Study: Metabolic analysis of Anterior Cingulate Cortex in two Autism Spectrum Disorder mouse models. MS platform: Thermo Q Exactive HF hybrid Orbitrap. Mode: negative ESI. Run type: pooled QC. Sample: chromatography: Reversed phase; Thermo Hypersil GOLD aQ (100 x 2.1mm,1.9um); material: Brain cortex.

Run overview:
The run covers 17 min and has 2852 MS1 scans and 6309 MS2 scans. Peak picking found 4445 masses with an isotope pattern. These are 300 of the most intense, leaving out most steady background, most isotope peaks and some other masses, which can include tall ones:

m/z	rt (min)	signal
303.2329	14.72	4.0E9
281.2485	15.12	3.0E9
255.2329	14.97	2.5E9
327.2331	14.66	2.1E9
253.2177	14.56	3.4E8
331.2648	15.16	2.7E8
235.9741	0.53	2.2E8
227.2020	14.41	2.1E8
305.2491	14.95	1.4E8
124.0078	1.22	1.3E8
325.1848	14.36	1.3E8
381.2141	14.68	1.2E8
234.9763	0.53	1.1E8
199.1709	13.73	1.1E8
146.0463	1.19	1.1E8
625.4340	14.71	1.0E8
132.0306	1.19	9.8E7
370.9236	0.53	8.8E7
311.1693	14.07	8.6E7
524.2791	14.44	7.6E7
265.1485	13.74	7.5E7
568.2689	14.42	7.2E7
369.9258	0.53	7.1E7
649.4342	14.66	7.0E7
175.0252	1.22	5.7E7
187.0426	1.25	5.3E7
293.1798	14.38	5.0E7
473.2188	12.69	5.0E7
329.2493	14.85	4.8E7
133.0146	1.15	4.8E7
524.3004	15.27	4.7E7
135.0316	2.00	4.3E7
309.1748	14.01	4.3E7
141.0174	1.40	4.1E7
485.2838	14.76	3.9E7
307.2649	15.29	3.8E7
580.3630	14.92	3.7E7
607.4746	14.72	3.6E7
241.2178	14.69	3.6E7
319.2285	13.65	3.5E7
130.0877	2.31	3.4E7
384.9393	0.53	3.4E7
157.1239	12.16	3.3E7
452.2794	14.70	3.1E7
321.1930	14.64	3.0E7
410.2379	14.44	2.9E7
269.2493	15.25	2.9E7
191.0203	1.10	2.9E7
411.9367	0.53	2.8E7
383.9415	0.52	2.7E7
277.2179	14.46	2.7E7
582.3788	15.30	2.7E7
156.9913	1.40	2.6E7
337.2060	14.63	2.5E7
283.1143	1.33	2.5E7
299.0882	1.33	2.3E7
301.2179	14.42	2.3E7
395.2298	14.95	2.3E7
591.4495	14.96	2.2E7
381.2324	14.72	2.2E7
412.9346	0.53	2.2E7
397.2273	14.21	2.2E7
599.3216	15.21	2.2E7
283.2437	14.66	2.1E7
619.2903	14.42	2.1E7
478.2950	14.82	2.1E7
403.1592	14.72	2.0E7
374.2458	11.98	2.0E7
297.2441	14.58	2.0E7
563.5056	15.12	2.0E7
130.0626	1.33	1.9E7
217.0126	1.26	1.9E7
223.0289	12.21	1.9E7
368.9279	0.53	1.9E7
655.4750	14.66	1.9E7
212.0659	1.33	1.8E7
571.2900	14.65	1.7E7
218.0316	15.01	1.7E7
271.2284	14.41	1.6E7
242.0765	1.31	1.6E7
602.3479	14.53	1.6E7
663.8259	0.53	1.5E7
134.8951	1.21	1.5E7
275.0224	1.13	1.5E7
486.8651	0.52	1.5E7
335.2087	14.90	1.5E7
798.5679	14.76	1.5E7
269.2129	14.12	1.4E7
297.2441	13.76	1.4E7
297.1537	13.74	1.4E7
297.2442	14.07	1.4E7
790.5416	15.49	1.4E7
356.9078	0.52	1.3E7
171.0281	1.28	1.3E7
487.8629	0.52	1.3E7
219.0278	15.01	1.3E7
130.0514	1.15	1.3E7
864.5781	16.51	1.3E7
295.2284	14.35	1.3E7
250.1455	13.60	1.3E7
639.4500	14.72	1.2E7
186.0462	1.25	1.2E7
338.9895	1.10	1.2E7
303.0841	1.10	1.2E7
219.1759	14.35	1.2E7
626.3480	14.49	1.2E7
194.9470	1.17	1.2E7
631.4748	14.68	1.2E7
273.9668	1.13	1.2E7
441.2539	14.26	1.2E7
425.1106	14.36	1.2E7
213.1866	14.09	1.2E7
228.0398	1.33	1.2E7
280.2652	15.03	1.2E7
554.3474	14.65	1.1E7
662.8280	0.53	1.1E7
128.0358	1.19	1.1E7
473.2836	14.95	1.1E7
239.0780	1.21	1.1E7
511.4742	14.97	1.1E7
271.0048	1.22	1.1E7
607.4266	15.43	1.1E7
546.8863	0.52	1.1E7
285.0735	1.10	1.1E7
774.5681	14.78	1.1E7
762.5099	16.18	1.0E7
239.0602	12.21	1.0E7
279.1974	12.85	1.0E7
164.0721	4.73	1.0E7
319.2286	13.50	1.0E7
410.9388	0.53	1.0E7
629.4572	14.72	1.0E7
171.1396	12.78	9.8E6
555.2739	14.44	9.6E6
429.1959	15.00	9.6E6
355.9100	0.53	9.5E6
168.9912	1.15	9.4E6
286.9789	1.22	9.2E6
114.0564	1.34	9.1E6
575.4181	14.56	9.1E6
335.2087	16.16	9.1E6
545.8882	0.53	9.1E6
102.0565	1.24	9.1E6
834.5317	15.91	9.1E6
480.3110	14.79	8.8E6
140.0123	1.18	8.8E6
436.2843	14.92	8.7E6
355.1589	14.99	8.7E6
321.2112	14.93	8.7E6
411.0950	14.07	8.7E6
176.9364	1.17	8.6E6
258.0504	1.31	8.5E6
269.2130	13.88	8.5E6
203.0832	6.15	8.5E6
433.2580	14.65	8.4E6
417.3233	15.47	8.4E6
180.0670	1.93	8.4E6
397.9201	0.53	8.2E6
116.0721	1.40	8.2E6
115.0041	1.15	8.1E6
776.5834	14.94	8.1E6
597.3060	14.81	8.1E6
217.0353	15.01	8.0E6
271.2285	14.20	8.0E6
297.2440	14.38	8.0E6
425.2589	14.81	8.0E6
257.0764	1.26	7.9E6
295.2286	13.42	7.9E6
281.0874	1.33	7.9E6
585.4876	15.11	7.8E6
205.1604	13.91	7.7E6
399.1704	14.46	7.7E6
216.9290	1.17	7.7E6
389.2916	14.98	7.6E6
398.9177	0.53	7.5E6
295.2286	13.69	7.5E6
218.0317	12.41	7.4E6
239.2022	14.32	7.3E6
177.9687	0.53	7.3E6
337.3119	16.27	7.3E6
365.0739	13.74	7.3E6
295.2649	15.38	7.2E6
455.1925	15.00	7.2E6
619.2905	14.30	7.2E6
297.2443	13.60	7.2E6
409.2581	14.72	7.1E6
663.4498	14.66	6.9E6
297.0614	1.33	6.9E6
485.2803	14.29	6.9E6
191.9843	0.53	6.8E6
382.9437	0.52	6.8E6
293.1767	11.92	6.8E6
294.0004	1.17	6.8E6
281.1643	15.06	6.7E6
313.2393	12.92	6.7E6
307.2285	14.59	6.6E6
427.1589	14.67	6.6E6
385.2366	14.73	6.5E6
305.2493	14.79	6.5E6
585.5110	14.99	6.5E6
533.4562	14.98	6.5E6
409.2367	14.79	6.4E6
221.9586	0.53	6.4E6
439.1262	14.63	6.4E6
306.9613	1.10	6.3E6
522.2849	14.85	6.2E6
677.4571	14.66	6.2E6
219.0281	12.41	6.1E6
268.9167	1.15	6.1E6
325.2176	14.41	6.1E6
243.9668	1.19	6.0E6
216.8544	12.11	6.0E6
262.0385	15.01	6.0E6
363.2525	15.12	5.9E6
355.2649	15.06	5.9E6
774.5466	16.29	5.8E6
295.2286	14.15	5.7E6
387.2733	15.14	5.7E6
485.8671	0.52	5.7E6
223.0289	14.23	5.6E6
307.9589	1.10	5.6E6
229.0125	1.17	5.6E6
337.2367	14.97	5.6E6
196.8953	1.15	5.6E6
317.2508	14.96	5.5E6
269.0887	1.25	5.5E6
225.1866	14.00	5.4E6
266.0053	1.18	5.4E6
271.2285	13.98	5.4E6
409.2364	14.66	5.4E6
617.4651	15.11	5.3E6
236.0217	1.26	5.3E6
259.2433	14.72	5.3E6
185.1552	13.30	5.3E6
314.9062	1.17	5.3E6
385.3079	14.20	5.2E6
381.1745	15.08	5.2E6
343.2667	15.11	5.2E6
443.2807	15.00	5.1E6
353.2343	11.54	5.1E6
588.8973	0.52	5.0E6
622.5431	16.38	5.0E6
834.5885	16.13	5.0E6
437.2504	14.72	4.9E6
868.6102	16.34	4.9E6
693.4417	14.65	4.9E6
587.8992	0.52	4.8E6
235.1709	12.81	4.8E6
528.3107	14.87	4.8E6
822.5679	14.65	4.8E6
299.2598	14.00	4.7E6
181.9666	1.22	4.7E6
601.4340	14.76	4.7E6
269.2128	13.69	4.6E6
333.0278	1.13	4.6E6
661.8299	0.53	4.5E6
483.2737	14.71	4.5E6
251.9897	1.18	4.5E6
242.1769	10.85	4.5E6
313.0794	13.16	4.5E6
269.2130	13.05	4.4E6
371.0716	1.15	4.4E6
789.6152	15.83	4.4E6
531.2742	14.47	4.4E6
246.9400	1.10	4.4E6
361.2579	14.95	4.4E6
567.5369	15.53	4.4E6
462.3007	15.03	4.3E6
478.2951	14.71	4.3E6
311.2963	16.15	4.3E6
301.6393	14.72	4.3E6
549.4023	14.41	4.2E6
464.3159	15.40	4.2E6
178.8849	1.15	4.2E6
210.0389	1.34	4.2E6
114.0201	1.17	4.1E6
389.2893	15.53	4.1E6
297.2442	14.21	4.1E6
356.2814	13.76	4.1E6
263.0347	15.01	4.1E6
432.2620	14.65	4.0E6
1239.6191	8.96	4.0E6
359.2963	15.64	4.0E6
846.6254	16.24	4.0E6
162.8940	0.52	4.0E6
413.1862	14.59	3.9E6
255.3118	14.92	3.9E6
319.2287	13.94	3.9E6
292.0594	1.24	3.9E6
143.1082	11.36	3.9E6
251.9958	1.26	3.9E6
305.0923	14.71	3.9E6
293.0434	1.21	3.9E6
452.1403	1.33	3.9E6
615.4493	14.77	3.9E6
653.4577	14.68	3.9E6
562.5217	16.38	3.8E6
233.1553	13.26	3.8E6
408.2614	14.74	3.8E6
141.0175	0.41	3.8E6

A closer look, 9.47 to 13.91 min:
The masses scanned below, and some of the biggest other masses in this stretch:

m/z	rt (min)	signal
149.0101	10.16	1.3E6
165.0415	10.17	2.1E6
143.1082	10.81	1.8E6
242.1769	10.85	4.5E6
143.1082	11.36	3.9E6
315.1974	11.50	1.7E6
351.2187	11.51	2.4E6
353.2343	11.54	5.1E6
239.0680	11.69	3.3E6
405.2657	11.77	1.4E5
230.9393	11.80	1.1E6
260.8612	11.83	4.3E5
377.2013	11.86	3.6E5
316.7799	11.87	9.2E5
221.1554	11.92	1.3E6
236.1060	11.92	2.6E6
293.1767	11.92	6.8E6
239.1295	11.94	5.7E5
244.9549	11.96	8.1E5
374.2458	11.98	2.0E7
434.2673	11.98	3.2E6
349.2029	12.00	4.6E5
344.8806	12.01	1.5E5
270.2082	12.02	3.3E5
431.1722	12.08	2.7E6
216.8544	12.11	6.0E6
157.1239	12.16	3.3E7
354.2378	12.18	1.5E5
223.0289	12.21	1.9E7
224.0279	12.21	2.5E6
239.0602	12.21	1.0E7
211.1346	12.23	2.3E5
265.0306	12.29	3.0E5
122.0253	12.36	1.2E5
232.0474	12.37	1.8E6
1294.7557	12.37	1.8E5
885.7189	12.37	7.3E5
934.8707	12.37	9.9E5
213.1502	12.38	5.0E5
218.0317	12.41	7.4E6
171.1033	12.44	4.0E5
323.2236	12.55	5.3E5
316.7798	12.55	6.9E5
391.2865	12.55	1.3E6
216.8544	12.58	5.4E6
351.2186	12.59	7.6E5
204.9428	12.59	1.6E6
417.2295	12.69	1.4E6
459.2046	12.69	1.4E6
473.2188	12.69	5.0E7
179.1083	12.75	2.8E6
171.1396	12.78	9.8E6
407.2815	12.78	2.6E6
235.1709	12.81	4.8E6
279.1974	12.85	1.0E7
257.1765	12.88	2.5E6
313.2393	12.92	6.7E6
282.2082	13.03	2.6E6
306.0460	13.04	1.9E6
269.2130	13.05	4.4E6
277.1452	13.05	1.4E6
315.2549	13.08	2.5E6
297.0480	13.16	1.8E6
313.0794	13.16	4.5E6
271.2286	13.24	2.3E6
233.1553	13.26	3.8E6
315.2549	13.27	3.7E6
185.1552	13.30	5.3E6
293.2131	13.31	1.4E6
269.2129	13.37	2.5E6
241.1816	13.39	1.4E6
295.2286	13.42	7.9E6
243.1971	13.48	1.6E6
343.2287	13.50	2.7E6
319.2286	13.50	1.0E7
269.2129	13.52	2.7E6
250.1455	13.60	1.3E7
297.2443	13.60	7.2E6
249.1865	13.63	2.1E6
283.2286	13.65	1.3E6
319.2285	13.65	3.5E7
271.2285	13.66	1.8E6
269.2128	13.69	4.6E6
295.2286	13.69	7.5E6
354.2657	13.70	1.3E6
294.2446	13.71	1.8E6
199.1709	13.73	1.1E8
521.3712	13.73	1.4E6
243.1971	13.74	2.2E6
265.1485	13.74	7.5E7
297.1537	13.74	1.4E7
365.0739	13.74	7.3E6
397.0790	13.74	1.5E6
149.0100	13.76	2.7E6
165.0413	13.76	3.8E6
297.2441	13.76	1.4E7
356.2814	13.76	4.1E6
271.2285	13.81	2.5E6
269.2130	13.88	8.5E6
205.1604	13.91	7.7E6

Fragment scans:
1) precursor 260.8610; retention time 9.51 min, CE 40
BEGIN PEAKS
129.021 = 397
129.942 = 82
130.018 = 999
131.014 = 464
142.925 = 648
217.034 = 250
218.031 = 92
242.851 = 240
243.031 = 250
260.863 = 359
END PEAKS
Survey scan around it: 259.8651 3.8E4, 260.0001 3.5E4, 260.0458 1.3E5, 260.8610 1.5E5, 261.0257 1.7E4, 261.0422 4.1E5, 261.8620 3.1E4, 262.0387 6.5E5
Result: Unknown. The spectrum may be mixed.

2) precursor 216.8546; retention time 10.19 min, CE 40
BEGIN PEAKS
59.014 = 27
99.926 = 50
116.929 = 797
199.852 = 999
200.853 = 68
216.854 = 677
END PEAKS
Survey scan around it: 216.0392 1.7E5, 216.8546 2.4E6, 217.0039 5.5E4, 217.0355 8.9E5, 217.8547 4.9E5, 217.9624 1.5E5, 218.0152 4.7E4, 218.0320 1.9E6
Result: Reads as inorganic or metal-containing ion. Estimated probability 0.80.

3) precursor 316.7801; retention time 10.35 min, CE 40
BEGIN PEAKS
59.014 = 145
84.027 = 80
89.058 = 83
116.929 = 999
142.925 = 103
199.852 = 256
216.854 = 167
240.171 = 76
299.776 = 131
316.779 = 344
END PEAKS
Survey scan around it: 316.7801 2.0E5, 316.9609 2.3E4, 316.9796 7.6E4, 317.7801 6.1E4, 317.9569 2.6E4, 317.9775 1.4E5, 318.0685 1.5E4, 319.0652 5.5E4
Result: Reads as inorganic or metal-containing ion. Estimated probability 0.80.

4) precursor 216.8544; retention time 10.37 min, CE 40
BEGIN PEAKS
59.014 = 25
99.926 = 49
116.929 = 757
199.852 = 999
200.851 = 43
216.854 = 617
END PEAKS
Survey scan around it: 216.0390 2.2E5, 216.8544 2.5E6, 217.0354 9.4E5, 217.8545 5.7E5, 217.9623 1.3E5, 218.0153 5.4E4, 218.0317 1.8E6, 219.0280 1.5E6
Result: Reads as inorganic or metal-containing ion. Estimated probability 0.80.

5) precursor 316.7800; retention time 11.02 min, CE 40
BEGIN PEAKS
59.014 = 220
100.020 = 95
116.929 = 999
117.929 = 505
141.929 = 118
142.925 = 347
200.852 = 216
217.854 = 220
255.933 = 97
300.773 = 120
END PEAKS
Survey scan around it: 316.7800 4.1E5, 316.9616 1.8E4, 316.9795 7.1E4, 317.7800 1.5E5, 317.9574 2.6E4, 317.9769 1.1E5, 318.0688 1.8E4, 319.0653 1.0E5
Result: Reads as inorganic or metal-containing ion. Estimated probability 0.80.

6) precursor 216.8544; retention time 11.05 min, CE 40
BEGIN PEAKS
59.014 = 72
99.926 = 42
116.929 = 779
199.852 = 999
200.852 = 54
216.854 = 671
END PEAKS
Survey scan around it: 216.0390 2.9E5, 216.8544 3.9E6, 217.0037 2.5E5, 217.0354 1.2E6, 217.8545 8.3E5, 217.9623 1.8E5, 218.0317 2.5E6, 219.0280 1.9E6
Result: Reads as inorganic or metal-containing ion. Estimated probability 0.80.

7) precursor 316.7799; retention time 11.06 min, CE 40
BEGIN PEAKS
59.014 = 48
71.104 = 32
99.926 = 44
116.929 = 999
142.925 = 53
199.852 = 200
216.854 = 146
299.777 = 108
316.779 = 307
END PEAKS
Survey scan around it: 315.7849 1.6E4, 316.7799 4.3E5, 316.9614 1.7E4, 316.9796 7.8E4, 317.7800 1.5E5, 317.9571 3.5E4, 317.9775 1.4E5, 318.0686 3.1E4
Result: Reads as inorganic or metal-containing ion. Estimated probability 0.80.

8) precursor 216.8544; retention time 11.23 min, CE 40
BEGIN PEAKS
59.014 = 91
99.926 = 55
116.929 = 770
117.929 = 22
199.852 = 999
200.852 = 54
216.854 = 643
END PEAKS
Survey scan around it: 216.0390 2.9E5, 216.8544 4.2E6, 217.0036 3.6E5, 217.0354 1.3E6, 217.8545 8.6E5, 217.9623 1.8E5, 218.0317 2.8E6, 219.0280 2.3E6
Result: Reads as inorganic or metal-containing ion. Estimated probability 0.80.

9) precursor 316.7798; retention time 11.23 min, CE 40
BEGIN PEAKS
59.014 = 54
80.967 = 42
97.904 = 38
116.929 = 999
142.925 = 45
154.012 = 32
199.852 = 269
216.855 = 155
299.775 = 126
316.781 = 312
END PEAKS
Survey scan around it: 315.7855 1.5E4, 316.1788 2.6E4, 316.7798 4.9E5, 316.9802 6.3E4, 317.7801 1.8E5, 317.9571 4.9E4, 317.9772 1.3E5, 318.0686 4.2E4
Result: Reads as inorganic or metal-containing ion. Estimated probability 0.80.

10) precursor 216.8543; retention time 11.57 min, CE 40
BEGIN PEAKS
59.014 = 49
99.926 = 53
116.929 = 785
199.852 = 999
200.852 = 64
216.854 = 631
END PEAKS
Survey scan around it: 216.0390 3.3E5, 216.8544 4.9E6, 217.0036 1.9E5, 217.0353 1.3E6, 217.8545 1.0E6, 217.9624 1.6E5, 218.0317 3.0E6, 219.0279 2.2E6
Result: Reads as inorganic or metal-containing ion. Estimated probability 0.80.

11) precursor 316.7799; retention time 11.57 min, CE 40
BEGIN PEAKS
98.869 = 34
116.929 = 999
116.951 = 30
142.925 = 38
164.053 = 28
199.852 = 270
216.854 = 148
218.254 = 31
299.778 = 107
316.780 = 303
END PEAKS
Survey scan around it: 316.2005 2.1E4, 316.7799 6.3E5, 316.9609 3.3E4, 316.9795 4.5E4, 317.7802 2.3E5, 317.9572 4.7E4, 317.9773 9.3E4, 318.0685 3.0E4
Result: Reads as inorganic or metal-containing ion. Estimated probability 0.80.

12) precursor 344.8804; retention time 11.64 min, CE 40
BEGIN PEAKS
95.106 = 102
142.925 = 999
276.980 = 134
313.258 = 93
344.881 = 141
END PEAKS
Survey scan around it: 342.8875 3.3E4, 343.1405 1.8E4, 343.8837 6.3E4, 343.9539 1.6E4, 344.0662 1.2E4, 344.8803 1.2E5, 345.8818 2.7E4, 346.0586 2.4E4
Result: Reads as inorganic or metal-containing ion. Estimated probability 0.65.

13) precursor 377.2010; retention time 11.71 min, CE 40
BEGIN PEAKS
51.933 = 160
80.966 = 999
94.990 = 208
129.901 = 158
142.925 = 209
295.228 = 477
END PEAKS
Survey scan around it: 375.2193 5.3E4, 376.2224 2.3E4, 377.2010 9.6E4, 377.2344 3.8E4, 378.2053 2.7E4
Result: Tentative composition C18H33O6S-. This scan alone may not settle the call. Estimated probability 0.83.
Peak formulas, by exact mass:
  80.966 HO3S-
  295.228 C18H31O3-

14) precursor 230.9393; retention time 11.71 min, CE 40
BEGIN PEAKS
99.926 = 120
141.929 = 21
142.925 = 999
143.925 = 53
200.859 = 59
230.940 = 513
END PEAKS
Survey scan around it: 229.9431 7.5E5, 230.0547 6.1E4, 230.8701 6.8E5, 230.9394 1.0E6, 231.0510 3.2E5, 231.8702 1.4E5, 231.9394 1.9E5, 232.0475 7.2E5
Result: Reads as inorganic or metal-containing ion. Estimated probability 0.80. The spectrum may be mixed.

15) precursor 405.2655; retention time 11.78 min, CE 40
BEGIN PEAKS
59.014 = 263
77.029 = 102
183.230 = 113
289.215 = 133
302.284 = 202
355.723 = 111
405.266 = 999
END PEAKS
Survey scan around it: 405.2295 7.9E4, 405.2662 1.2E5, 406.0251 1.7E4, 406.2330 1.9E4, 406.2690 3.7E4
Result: Tentative composition C24H37O5-.

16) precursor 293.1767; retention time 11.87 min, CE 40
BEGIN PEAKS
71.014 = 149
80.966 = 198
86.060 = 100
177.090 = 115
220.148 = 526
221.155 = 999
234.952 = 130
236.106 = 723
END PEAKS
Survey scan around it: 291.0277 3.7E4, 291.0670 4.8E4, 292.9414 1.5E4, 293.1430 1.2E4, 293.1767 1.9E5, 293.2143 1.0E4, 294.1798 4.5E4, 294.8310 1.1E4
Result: Ion C17H25O4-, likely [M-H]- of C17H26O4; structure open. Estimated probability 0.96.
Chance of each structure for C17H26O4 [M-H]-:
  CC(C)(C)C1=CC(O)(CCC(=O)O)C=C(C(C)(C)C)C1=O (36%)
  CCOC(=O)C1=CC(O)(C(C)(C)C)C(=O)C(C(C)(C)C)=C1 (4%)
  (3,5-ditert-butyl-4-hydroxyphenyl) 3-hydroxypropanoate, CC(C)(C)c1cc(OC(=O)CCO)cc(C(C)(C)C)c1O (4%)
  none of these (56%)
Peak formulas, by exact mass:
  71.014 C3H3O2-
  220.148 C14H20O2-•
  221.155 C14H21O2-
  236.106 C13H16O4-•

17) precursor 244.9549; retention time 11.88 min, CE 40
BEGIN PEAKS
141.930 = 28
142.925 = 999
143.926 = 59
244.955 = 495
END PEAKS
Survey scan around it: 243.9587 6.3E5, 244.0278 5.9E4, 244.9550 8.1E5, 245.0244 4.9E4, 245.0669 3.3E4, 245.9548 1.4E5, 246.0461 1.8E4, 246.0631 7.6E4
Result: Level 4: C5H6BrF3N2O | [M-H]-.
Peak formulas, by exact mass:
  142.925 C3BrN2-
  244.955 C5H5BrF3N2O- precursor

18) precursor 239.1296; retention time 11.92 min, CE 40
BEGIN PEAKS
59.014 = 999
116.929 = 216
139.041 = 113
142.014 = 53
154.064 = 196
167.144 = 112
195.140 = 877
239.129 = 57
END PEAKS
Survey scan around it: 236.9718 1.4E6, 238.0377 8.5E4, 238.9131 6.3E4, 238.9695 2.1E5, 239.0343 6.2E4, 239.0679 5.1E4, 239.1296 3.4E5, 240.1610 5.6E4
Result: Composition C13H19O4-; not identified further. Estimated probability 0.99.
Peak formulas, by exact mass:
  59.014 C2H3O2-
  139.041 C7H7O3-
  154.064 C8H10O3-•
  167.144 C11H19O-
  195.140 C12H19O2-
  239.129 C13H19O4- precursor

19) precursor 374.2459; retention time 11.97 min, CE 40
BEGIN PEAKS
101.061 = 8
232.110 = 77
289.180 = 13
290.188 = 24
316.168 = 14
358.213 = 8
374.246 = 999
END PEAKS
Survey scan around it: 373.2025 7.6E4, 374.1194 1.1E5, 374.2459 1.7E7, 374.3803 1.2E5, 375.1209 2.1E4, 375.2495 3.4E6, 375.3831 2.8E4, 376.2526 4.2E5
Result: Composition C21H32N3O3-; not identified further. Estimated probability 0.90. Class: Benzene and substituted derivatives.
Peak formulas, by exact mass:
  101.061 C5H9O2-
  232.110 C12H14N3O2-
  289.180 C16H23N3O2-•
  290.188 C16H24N3O2-
  316.168 C17H22N3O3-
  374.246 C21H32N3O3- precursor

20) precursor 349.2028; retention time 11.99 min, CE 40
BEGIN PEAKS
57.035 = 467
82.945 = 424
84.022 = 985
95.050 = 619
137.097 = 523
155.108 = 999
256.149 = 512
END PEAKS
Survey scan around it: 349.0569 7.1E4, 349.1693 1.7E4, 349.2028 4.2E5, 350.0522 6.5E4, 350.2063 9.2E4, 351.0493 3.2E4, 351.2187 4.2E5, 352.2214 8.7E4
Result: Composition C20H29O5-; not identified further. Estimated probability 0.96.
Chance of each structure for C20H30O5 [M-H]-:
  Epoxylathyrol, CC1=CC2C(CCC3(CO3)C(O)C3C(O)C(C)CC3(O)C1=O)C2(C)C (9%)
  CCC1OC(=O)C(C)C(=O)C(=O)CC(C)=CC(C)C(O)C(C)=CC1C (in silico) (3%)
  11-Deoxydiaporthein A, C=CC1(C)C=C2C(O)C3(O)OCC4(CCCC(C)(C)C34O)C2(O)CC1 (3%)
  none of these (85%)
Peak formulas, by exact mass:
  57.035 C3H5O-
  95.050 C6H7O-
  137.097 C9H13O-
  155.108 C9H15O2-
  256.149 C17H20O2-•

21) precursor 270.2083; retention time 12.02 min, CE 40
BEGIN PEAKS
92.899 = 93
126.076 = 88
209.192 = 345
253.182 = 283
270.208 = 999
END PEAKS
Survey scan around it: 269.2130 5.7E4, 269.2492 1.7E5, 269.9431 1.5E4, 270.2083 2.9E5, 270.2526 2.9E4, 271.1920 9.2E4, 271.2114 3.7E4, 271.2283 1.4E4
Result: Composition C15H28NO3-; not identified further. Estimated probability 0.97.
Peak formulas, by exact mass:
  209.192 C14H25O-
  253.182 C15H25O3-
  270.208 C15H28NO3- precursor

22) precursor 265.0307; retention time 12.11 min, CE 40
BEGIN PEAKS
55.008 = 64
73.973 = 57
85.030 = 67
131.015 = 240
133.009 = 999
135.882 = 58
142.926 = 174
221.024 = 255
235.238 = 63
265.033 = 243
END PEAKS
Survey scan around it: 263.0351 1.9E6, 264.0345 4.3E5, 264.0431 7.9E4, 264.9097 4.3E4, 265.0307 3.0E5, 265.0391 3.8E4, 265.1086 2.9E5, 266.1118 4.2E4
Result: No confident match or formula. The spectrum may be mixed.

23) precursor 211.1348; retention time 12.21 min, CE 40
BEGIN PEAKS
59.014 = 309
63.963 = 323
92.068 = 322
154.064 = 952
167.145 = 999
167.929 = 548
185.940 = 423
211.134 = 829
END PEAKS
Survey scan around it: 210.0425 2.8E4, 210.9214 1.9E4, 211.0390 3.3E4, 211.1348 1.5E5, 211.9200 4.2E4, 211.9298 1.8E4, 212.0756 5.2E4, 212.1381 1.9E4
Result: Ion C12H19O3-, likely [M-H]- of C12H20O3; structure open. Estimated probability 0.95.
Chance of each structure for C12H20O3 [M-H]-:
  3,3-dibutyloxolane-2,5-dione, CCCCC1(CCCC)CC(=O)OC1=O (8%)
  3,4-ditert-butyloxolane-2,5-dione, CC(C)(C)C1C(=O)OC(=O)C1C(C)(C)C (6%)
  3,3-bis(2-methylpropyl)oxolane-2,5-dione, CC(C)CC1(CC(C)C)CC(=O)OC1=O (5%)
  none of these (81%)
Peak formulas, by exact mass:
  59.014 C2H3O2-
  154.064 C8H10O3-•
  167.145 C11H19O-
  211.134 C12H19O3- precursor

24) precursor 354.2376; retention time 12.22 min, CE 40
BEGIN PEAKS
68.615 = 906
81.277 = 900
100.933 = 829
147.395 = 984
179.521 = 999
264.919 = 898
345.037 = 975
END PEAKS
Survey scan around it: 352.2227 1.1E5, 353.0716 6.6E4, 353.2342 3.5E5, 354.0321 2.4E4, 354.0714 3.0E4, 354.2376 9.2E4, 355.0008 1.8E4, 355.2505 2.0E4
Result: Tentative composition C20H33O5-. The selected precursor is its M+1 isotope peak.

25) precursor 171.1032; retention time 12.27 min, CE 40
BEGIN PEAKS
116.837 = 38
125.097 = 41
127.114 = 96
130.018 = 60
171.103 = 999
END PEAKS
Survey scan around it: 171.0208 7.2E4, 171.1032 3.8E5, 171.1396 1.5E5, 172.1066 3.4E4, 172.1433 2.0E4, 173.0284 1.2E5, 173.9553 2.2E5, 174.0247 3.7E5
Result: Composition C9H15O3-; not identified further. Estimated probability 0.98.
Peak formulas, by exact mass:
  125.097 C8H13O-
  127.114 C8H15O-
  171.103 C9H15O3- precursor

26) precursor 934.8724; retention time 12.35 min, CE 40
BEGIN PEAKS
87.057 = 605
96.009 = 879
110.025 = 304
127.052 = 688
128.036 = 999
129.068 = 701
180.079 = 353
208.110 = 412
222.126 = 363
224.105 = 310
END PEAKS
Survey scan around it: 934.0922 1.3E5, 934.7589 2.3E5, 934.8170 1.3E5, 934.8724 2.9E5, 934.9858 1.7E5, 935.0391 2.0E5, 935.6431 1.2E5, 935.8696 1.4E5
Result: Unknown. The spectrum may be mixed.

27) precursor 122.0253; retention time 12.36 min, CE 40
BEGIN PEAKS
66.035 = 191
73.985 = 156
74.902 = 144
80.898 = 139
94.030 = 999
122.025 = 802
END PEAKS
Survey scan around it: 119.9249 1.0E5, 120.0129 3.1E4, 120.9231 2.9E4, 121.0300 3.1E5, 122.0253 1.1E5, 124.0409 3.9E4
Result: Ion C6H4NO2-, likely [M-H]- of C6H5NO2; structure open. Estimated probability 0.90.
Peak formulas, by exact mass:
  66.035 C4H4N-
  94.030 C5H4NO-
  122.025 C6H4NO2- precursor

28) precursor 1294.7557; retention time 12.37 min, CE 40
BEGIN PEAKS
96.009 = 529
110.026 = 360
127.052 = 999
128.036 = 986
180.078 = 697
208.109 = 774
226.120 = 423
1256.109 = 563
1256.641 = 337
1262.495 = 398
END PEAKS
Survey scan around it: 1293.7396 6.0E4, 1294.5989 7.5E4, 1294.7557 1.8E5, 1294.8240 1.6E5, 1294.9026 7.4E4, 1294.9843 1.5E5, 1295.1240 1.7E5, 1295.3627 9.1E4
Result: Unassigned. The spectrum may be mixed.

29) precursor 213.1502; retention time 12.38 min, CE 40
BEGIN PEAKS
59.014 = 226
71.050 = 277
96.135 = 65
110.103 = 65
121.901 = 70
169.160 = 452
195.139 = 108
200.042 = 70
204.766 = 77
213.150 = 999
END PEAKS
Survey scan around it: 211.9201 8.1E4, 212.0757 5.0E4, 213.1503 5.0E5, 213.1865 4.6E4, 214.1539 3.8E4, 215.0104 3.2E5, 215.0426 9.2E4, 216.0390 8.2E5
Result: Ion C12H21O3-, likely [M-H]- of C12H22O3; structure open. Estimated probability 0.96.
Peak formulas, by exact mass:
  59.014 C2H3O2-
  71.050 C4H7O-
  169.160 C11H21O-
  195.139 C12H19O2-
  213.150 C12H21O3- precursor

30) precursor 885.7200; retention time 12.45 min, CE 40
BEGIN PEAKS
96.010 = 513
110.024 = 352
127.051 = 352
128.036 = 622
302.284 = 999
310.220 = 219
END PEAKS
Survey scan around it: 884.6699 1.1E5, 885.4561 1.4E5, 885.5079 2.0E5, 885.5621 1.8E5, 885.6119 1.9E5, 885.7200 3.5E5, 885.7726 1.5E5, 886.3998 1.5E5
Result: No confident match or formula. The spectrum may be mixed.

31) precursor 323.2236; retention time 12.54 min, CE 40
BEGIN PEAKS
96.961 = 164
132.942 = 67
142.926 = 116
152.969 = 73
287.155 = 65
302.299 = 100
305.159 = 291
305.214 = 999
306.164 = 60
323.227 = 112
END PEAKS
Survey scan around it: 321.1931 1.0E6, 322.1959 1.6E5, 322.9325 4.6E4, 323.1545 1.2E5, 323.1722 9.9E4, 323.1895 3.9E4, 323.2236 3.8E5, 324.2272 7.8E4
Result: Composition C19H31O4-; not identified further. Estimated probability 0.93.
Peak formulas, by exact mass:
  305.214 C19H29O3-
  323.227 C19H31O4- precursor

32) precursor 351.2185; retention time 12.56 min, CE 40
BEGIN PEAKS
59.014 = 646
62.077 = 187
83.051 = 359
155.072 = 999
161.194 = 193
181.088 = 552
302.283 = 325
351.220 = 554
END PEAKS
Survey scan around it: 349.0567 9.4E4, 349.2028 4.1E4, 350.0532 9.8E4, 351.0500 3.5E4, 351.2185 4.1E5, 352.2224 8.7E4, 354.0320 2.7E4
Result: Composition C20H31O5-; not identified further. Estimated probability 1.00.
Peak formulas, by exact mass:
  59.014 C2H3O2-
  83.051 C5H7O-
  155.072 C8H11O3-
  181.088 C10H13O3-
  351.220 C20H31O5- precursor

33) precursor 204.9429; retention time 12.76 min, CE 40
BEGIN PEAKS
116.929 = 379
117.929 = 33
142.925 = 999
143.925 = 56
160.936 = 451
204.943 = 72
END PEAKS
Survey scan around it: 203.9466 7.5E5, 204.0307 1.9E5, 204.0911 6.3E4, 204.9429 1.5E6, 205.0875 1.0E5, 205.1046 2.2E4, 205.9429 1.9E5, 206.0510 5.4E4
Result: Reads as inorganic or metal-containing ion. Estimated probability 0.80.

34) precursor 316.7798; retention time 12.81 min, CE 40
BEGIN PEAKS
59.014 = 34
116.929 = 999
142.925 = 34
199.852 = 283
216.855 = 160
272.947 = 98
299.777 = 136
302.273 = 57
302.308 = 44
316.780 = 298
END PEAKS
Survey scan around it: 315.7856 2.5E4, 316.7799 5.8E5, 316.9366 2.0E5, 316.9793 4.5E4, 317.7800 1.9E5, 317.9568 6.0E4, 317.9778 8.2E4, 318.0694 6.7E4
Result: Reads as inorganic or metal-containing ion. Estimated probability 0.80.

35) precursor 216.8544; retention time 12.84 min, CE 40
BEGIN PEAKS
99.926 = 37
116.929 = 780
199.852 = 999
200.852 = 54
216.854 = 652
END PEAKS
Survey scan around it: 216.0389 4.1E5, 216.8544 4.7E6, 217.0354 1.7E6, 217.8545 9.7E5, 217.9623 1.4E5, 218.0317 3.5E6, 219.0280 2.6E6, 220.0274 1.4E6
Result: Reads as inorganic or metal-containing ion. Estimated probability 0.80.

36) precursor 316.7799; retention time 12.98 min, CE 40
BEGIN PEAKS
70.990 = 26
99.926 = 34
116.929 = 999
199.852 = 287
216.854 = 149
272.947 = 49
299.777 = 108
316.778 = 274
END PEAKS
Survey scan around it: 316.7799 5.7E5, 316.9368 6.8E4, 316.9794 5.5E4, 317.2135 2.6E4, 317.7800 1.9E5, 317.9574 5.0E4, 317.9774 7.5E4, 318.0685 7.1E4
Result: Reads as inorganic or metal-containing ion. Estimated probability 0.80.

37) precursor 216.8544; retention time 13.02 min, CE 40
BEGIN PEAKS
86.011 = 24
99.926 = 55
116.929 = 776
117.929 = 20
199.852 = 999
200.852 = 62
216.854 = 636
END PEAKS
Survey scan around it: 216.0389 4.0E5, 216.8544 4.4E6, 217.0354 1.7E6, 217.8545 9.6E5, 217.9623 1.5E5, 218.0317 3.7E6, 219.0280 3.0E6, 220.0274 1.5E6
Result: Reads as inorganic or metal-containing ion. Estimated probability 0.80.

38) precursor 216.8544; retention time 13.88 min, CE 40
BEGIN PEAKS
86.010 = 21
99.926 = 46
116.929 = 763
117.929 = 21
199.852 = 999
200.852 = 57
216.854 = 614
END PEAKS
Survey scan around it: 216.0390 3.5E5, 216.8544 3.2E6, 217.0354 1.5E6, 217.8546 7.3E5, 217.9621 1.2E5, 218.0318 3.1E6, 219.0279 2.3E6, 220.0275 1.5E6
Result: Reads as inorganic or metal-containing ion. Estimated probability 0.80.

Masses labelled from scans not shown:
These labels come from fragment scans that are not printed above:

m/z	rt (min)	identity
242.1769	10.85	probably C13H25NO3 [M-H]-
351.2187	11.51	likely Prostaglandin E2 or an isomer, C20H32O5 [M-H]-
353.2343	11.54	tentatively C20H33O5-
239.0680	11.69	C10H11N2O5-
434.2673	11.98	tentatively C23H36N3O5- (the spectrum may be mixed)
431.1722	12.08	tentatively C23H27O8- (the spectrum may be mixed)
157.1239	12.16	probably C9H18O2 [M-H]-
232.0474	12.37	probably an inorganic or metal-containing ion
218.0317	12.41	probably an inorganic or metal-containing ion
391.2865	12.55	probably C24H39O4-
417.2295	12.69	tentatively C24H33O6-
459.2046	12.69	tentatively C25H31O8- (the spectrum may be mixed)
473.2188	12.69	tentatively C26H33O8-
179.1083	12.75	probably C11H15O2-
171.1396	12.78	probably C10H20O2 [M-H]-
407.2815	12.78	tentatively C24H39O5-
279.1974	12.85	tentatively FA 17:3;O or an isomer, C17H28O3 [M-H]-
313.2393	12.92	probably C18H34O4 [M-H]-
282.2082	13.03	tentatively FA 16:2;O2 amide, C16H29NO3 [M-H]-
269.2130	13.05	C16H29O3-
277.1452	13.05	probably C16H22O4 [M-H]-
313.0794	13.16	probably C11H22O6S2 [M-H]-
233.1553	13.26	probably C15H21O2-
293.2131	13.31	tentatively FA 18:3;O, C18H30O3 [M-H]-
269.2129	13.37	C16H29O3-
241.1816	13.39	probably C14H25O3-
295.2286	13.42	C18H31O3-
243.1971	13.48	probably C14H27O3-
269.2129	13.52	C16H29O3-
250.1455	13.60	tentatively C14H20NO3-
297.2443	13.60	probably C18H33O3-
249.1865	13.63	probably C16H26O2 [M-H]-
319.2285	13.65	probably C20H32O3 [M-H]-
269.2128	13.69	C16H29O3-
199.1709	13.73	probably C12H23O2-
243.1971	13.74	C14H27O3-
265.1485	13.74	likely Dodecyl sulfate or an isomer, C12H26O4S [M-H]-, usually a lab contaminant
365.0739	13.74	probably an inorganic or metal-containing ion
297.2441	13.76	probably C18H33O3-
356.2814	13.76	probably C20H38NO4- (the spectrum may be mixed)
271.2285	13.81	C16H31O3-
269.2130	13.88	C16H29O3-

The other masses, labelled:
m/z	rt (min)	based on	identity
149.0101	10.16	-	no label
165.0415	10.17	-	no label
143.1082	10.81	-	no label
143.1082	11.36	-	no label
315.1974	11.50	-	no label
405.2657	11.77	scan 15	tentatively C24H37O5-
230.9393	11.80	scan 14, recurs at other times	probably an inorganic or metal-containing ion (perhaps background, or a peak's tail)
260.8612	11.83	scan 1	no label
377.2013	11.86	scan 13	tentatively C18H33O6S-
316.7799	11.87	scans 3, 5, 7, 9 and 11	probably an inorganic or metal-containing ion
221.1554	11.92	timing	probably an in-source fragment of the molecule that gives 293.1767 (C17H26O4)
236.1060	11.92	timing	probably an in-source fragment of the molecule that gives 293.1767 (C17H26O4)
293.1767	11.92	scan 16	probably C17H26O4 [M-H]-
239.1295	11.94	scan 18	C13H19O4-
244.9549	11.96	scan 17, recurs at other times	probably C5H6BrF3N2O [M-H]- (perhaps background, or a peak's tail)
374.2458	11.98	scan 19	C21H32N3O3-
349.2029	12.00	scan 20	C20H29O5-
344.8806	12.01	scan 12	probably an inorganic or metal-containing ion
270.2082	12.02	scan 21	C15H28NO3-
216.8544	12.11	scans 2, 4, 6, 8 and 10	probably an inorganic or metal-containing ion
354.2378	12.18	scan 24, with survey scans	probably an isotope peak of 353.2342
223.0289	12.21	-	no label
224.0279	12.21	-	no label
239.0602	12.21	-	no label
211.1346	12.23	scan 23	probably C12H20O3 [M-H]-
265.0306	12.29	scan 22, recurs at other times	no label (perhaps background, or a peak's tail)
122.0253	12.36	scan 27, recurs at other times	probably C6H5NO2 [M-H]- (perhaps background, or a peak's tail)
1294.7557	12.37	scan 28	no label
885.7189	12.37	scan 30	no label
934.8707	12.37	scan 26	no label
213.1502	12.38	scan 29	probably C12H22O3 [M-H]-
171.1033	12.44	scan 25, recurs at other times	C9H15O3- (perhaps background, or a peak's tail)
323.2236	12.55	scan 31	C19H31O4-
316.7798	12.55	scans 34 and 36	probably an inorganic or metal-containing ion
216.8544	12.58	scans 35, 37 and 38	probably an inorganic or metal-containing ion
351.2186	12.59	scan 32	C20H31O5-
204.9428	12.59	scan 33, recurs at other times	probably an inorganic or metal-containing ion (perhaps background, or a peak's tail)
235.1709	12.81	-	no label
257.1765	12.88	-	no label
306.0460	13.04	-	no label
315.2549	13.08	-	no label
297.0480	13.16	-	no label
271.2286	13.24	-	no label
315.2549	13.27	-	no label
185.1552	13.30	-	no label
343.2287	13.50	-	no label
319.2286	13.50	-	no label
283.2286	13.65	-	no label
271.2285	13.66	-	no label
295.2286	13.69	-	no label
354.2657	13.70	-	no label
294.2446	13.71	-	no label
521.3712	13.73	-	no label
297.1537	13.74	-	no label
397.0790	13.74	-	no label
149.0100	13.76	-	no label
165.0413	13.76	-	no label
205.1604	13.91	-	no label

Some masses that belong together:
- At 11.92 min, 3 masses probably come from one molecule, C17H26O4: 293.1767 [M-H]-, 221.1554 fragment and 236.1060 fragment.